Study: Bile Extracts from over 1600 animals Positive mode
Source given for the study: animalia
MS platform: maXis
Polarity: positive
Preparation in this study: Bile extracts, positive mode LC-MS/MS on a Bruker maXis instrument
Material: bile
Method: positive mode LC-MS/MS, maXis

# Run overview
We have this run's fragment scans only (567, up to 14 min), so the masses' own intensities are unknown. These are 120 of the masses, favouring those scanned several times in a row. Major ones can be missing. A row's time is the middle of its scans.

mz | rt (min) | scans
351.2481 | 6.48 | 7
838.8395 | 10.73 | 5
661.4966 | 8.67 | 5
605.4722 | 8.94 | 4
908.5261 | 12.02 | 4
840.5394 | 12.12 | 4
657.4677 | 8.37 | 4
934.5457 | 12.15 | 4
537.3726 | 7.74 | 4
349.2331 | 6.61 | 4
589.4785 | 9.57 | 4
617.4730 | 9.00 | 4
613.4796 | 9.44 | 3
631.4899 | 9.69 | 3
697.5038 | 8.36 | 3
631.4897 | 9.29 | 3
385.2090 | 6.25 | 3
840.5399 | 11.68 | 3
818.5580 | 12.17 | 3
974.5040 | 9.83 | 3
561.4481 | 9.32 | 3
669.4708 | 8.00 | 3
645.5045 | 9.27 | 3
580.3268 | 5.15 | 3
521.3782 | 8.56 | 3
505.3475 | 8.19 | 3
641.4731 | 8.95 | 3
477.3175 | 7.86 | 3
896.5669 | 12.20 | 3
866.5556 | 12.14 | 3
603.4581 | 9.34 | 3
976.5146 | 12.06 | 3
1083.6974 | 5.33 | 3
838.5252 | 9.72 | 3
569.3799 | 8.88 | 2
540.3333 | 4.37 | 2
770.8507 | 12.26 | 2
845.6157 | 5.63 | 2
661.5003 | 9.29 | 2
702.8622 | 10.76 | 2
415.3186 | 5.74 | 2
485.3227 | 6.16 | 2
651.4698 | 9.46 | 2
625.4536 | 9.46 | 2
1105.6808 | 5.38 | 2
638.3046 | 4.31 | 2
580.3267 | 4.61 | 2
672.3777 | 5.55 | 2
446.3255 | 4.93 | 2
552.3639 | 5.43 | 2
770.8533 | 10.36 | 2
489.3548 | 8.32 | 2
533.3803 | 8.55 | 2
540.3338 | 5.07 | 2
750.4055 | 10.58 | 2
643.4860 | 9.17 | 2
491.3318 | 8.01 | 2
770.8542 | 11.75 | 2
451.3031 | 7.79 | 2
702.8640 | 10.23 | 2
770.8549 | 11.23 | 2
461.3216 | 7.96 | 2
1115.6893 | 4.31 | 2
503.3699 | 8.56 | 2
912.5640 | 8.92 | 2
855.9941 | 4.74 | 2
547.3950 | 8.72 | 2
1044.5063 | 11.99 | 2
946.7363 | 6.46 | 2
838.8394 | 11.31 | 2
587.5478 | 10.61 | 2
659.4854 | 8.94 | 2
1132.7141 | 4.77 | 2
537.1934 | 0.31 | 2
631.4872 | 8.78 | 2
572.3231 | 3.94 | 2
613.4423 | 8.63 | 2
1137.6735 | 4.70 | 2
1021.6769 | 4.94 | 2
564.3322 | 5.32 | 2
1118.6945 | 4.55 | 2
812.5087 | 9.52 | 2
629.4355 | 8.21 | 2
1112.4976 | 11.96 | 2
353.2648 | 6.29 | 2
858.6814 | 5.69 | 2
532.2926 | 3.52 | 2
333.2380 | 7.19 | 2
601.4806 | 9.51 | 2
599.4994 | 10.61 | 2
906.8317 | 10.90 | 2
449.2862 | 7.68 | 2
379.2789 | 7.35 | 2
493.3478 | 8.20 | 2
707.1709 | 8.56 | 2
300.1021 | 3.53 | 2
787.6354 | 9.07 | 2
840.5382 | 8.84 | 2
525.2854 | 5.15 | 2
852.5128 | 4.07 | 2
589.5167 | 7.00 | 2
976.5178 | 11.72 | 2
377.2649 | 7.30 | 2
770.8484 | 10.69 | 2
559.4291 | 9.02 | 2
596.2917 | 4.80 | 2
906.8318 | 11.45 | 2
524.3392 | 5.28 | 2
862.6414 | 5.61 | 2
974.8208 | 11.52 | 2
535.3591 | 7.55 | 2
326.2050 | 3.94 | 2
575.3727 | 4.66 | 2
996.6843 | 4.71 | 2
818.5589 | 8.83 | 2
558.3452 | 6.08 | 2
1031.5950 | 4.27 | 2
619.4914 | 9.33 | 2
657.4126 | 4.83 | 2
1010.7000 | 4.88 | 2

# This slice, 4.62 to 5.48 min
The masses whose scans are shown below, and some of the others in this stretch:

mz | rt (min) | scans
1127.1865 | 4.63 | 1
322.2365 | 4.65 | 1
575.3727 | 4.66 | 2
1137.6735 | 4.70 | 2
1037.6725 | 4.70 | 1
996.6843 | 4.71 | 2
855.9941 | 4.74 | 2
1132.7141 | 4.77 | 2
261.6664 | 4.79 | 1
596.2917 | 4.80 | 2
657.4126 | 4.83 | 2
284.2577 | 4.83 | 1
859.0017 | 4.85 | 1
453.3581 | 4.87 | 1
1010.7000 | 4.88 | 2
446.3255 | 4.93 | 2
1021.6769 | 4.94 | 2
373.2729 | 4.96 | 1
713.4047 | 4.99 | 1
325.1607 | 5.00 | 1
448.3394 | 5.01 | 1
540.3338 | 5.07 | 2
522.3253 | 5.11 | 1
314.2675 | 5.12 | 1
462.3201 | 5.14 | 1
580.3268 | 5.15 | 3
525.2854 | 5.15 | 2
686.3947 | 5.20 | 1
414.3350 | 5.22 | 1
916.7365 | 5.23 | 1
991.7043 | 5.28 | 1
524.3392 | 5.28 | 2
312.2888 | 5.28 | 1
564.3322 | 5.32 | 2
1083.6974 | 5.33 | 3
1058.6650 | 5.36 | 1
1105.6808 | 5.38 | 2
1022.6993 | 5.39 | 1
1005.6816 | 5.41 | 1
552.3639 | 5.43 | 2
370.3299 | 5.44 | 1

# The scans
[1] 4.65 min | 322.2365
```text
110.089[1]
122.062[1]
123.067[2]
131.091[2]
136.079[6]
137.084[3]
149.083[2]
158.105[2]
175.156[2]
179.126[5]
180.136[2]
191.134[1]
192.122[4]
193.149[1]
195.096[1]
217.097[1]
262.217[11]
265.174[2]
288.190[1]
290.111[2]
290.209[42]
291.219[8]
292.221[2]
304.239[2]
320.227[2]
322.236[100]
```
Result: Ion C19H32NO3+, likely [M+H]+ of C19H31NO3; structure open. This scan alone may not settle the call. (p = 0.92)

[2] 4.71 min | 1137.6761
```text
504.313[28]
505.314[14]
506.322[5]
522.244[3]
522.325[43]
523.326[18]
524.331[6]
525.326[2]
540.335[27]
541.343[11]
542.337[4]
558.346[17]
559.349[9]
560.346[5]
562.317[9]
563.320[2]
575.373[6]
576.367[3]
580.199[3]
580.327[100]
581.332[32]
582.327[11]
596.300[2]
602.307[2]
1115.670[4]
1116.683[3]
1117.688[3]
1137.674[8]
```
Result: Ion formula probably C58H102N2NaO14S2+. Much of the strong signal is not assigned to this ion.

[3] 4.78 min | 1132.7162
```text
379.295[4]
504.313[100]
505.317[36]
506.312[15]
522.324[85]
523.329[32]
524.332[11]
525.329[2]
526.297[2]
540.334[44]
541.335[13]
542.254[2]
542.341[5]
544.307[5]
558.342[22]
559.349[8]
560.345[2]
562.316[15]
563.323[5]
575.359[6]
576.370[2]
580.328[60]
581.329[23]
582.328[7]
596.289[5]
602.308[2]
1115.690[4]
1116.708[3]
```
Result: Composition C58H106N3O14S2+; not identified further. Another ion of the same compound would help confirm this. Much of the strong signal is not assigned to this ion.

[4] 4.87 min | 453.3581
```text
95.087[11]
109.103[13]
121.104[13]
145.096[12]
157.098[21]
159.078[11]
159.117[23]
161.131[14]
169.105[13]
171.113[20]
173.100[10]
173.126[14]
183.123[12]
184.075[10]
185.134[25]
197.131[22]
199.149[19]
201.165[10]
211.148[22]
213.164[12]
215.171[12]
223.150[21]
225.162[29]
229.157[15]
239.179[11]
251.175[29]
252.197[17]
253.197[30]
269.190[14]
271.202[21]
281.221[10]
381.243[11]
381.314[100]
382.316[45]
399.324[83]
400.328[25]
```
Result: Composition C27H49O5+; not identified further. (p = 0.94) Likely class: Steroids and steroid derivatives.

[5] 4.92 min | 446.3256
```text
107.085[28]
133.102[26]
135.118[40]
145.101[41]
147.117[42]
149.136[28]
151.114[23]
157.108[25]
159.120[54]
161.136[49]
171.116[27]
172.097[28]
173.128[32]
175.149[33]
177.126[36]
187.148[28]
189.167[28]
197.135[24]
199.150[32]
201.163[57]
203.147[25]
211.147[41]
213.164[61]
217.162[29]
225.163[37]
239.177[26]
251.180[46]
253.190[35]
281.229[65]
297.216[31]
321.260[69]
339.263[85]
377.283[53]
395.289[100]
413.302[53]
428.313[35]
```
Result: Composition C27H44NO4+; not identified further.

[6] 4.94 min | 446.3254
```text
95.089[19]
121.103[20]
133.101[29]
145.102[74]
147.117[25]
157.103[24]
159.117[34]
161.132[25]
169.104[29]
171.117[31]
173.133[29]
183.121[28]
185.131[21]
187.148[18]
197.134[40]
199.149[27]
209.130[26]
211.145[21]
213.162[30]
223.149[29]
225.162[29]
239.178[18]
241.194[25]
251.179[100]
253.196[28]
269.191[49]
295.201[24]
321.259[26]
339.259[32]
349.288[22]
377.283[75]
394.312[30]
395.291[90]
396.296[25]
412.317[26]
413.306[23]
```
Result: Ion formula probably C27H44NO4+.

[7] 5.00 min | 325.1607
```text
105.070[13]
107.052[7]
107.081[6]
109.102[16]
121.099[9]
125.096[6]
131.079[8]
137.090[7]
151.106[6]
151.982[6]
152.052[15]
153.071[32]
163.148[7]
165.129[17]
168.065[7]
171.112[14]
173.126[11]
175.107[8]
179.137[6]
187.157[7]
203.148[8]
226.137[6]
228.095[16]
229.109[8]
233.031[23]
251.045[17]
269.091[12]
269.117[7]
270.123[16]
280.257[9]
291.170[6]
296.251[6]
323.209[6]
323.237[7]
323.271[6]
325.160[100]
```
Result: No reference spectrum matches. No confident formula. Low-mass fragments fit 163.148 C12H19+, 151.106 C5H15N2O3+, 109.102 C8H13+, 105.070 C8H9+.

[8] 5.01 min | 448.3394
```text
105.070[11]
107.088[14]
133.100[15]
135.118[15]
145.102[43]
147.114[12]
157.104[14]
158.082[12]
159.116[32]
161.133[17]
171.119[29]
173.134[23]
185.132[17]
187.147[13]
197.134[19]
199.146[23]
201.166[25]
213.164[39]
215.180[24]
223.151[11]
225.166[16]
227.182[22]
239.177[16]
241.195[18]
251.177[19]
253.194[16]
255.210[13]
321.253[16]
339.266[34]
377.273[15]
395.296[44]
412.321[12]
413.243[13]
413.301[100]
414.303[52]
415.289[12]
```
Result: Composition C27H46NO4+; not identified further. (p = 0.94)

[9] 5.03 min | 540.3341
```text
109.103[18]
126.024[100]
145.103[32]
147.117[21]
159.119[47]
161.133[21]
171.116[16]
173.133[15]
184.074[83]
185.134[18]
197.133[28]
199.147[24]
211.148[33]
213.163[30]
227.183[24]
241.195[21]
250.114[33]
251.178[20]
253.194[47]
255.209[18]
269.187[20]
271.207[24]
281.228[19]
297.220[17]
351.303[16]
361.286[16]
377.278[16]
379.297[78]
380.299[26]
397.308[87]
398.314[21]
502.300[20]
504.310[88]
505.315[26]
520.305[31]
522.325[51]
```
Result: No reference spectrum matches. No confident formula. Mass differences fit H2O to 522.325. Low-mass fragments fit 161.133 C12H17+, 147.117 C11H15+.

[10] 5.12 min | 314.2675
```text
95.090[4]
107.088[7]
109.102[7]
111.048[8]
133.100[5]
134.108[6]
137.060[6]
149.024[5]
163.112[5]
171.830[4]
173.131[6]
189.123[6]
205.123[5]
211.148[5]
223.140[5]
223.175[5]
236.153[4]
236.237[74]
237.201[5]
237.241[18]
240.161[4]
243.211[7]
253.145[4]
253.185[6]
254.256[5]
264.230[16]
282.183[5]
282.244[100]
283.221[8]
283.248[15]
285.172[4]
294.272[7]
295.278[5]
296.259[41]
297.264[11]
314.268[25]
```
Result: Composition C18H36NO3+; not identified further. (p = 0.98)

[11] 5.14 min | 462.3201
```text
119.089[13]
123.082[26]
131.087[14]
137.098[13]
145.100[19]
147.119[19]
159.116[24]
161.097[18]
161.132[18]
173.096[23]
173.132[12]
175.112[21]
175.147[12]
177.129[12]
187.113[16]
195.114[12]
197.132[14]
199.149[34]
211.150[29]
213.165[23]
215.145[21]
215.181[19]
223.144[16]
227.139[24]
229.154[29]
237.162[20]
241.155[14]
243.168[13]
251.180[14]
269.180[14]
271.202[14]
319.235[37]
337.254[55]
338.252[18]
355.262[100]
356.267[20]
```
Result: Ion C27H44NO5+, likely [M+H]+ of C27H43NO5; structure open. (p = 0.84). Likely class: Steroids and steroid derivatives.
Chance of each structure for C27H43NO5 [M+H]+: 7-oxoalaninolithocholic acid, CC(NC(=O)CCC(C)C1CCC2C3C(=O)CC4CC(O)CCC4(C)C3CCC12C)C(=O)O (10%); CC(NC(=O)CCC(C)C1CCC2C3CC(=O)C4CC(O)CCC4(C)C3CCC12C)C(=O)O (in silico) (8%); none of these (82%)

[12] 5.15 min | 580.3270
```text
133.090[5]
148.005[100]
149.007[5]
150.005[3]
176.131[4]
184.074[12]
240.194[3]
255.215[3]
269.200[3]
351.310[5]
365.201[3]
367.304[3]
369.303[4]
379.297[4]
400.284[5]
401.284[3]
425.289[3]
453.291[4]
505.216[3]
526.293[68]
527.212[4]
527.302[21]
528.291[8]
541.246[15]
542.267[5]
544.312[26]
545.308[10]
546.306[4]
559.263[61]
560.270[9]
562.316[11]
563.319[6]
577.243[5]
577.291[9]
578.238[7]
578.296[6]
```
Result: Ion C29H51NNaO7S+, likely [M+Na]+ of C29H51NO7S; structure open. (p = 0.80) Likely class: Steroids and steroid derivatives.

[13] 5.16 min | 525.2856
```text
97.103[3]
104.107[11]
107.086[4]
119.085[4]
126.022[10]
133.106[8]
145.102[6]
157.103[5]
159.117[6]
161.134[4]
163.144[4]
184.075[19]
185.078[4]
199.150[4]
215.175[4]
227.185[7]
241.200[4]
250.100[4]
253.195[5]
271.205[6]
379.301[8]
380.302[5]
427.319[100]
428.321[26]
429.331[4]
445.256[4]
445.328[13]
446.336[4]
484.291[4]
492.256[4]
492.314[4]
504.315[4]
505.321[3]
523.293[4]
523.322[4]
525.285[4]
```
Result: Ion formula probably C28H45O7S+. (p = 0.79) Likely class: Steroids and steroid derivatives.

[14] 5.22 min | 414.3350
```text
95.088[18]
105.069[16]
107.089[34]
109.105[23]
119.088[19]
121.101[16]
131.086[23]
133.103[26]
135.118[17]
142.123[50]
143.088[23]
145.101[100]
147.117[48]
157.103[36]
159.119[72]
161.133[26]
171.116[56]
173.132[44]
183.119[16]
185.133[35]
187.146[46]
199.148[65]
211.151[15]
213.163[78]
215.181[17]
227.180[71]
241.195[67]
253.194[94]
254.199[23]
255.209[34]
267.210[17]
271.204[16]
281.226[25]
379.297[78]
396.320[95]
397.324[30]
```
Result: Composition C27H44NO2+; not identified further. (p = 0.99) Likely class: Steroids and steroid derivatives.

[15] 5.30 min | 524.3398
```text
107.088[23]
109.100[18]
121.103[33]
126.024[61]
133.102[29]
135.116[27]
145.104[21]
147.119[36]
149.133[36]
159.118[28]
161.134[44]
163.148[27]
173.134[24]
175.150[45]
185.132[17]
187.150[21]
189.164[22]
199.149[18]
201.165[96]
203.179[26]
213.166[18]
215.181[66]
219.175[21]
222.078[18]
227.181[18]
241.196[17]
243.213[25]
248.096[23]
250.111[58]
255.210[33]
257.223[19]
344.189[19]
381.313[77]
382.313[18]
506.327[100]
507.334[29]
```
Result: [M+H-H2O]+ of C29H51NO6S; a weak lead is 3alpha,7alpha-dihydroxy-5beta-cholestan-26-oyl taurine, CC(CCCC(C)C1CCC2C3C(O)CC4CC(O)CCC4(C)C3CCC12C)C(=O)NCCS(=O)(=O)O or something close to it. (p = 0.51). Likely class: Steroids and steroid derivatives.
Chance of each structure for C29H51NO6S [M+H-H2O]+: 3alpha,7alpha-dihydroxy-5beta-cholestan-26-oyl taurine, CC(CCCC(C)C1CCC2C3C(O)CC4CC(O)CCC4(C)C3CCC12C)C(=O)NCCS(=O)(=O)O (41%); none of these (59%)

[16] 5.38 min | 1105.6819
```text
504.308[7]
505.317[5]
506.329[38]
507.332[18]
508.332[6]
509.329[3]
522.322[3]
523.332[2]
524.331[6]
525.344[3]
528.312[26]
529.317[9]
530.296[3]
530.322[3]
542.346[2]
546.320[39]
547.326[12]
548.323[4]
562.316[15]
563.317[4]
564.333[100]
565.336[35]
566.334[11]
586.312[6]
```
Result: Ion formula probably C58H102N2NaO12S2+. Much of the strong signal is not assigned to this ion.

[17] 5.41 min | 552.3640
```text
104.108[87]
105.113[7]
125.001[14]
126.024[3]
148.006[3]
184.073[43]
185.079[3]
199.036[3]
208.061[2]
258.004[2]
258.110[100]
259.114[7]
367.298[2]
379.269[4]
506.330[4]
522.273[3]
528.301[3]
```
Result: A weak lead: PC 19:0, C27H54NO8P, [M+H]+. (p = 0.65)

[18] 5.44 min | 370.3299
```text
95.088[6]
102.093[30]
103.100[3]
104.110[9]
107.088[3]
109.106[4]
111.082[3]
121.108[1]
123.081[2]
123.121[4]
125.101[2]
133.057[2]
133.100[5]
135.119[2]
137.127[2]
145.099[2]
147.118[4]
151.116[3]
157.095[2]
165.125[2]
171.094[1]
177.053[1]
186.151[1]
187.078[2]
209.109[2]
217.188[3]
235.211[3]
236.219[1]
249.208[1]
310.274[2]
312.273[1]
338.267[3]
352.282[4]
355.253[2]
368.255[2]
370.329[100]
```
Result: Ion formula probably C22H44NO3+.

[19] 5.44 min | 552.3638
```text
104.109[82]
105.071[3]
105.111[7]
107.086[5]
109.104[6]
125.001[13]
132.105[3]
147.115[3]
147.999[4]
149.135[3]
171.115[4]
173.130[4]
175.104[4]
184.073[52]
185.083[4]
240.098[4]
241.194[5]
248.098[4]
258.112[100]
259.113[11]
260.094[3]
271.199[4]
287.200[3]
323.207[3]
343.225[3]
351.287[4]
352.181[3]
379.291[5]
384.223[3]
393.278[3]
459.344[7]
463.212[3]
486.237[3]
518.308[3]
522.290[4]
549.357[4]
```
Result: A weak lead: PC 19:0, C27H54NO8P, [M+H]+. (p = 0.64)

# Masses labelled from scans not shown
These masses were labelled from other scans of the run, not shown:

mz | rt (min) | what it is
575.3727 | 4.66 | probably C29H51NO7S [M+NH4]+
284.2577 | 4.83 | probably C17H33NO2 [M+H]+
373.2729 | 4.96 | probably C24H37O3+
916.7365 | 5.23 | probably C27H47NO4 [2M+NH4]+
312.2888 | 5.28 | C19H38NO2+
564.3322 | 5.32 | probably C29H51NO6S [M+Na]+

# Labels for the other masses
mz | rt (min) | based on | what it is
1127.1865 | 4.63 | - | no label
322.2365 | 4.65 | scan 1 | probably C19H31NO3 [M+H]+
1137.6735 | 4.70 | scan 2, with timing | probably [2M+Na]+ of the molecule that gives 575.3727 (C29H51NO7S)
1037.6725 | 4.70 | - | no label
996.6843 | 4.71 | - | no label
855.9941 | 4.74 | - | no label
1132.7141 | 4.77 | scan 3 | probably C58H106N3O14S2+ (the spectrum may be mixed)
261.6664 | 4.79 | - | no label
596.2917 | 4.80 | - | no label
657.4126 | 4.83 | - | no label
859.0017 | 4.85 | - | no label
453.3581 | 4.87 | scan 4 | C27H49O5+
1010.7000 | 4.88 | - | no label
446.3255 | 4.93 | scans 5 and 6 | probably C27H44NO4+
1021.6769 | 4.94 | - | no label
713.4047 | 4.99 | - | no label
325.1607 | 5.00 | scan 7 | no label
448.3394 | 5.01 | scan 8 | C27H46NO4+
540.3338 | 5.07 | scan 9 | no label
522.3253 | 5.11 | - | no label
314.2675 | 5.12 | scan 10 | C18H36NO3+
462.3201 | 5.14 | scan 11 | probably C27H43NO5 [M+H]+
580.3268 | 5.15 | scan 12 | probably C29H51NO7S [M+Na]+
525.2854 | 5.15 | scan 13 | tentatively C28H45O7S+
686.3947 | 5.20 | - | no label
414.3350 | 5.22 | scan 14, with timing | probably [M+H-2H2O]+ of the molecule that gives 916.7365 (C27H47NO4)
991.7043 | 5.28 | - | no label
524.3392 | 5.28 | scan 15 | tentatively 3alpha,7alpha-dihydroxy-5beta-cholestan-26-oyl taurine or an isomer, C29H51NO6S [M+H-H2O]+
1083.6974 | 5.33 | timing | probably [2M+H]+ of the molecule that gives 524.3392 (C29H51NO6S)
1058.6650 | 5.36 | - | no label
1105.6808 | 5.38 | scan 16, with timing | probably [2M+Na]+ of the molecule that gives 564.3322 (C29H51NO6S)
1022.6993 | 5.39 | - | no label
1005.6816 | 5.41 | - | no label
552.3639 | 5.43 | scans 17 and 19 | tentatively PC 19:0, C27H54NO8P [M+H]+
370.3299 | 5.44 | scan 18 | tentatively C22H44NO3+

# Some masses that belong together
- At 4.66 min, 2 masses probably come from one molecule, C29H51NO7S: 575.3727 [M+NH4]+ and 1137.6735 [2M+Na]+.
- At 5.23 min, 2 masses probably come from one molecule, C27H47NO4: 916.7365 [2M+NH4]+ and 414.3350 [M+H-2H2O]+.
- At 5.28 min, 2 masses probably come from one molecule, tentatively 3alpha,7alpha-dihydroxy-5beta-cholestan-26-oyl taurine or an isomer (C29H51NO6S): 524.3392 [M+H-H2O]+ and 1083.6974 [2M+H]+.
- At 5.32 min, 2 masses probably come from one molecule, C29H51NO6S: 564.3322 [M+Na]+ and 1105.6808 [2M+Na]+.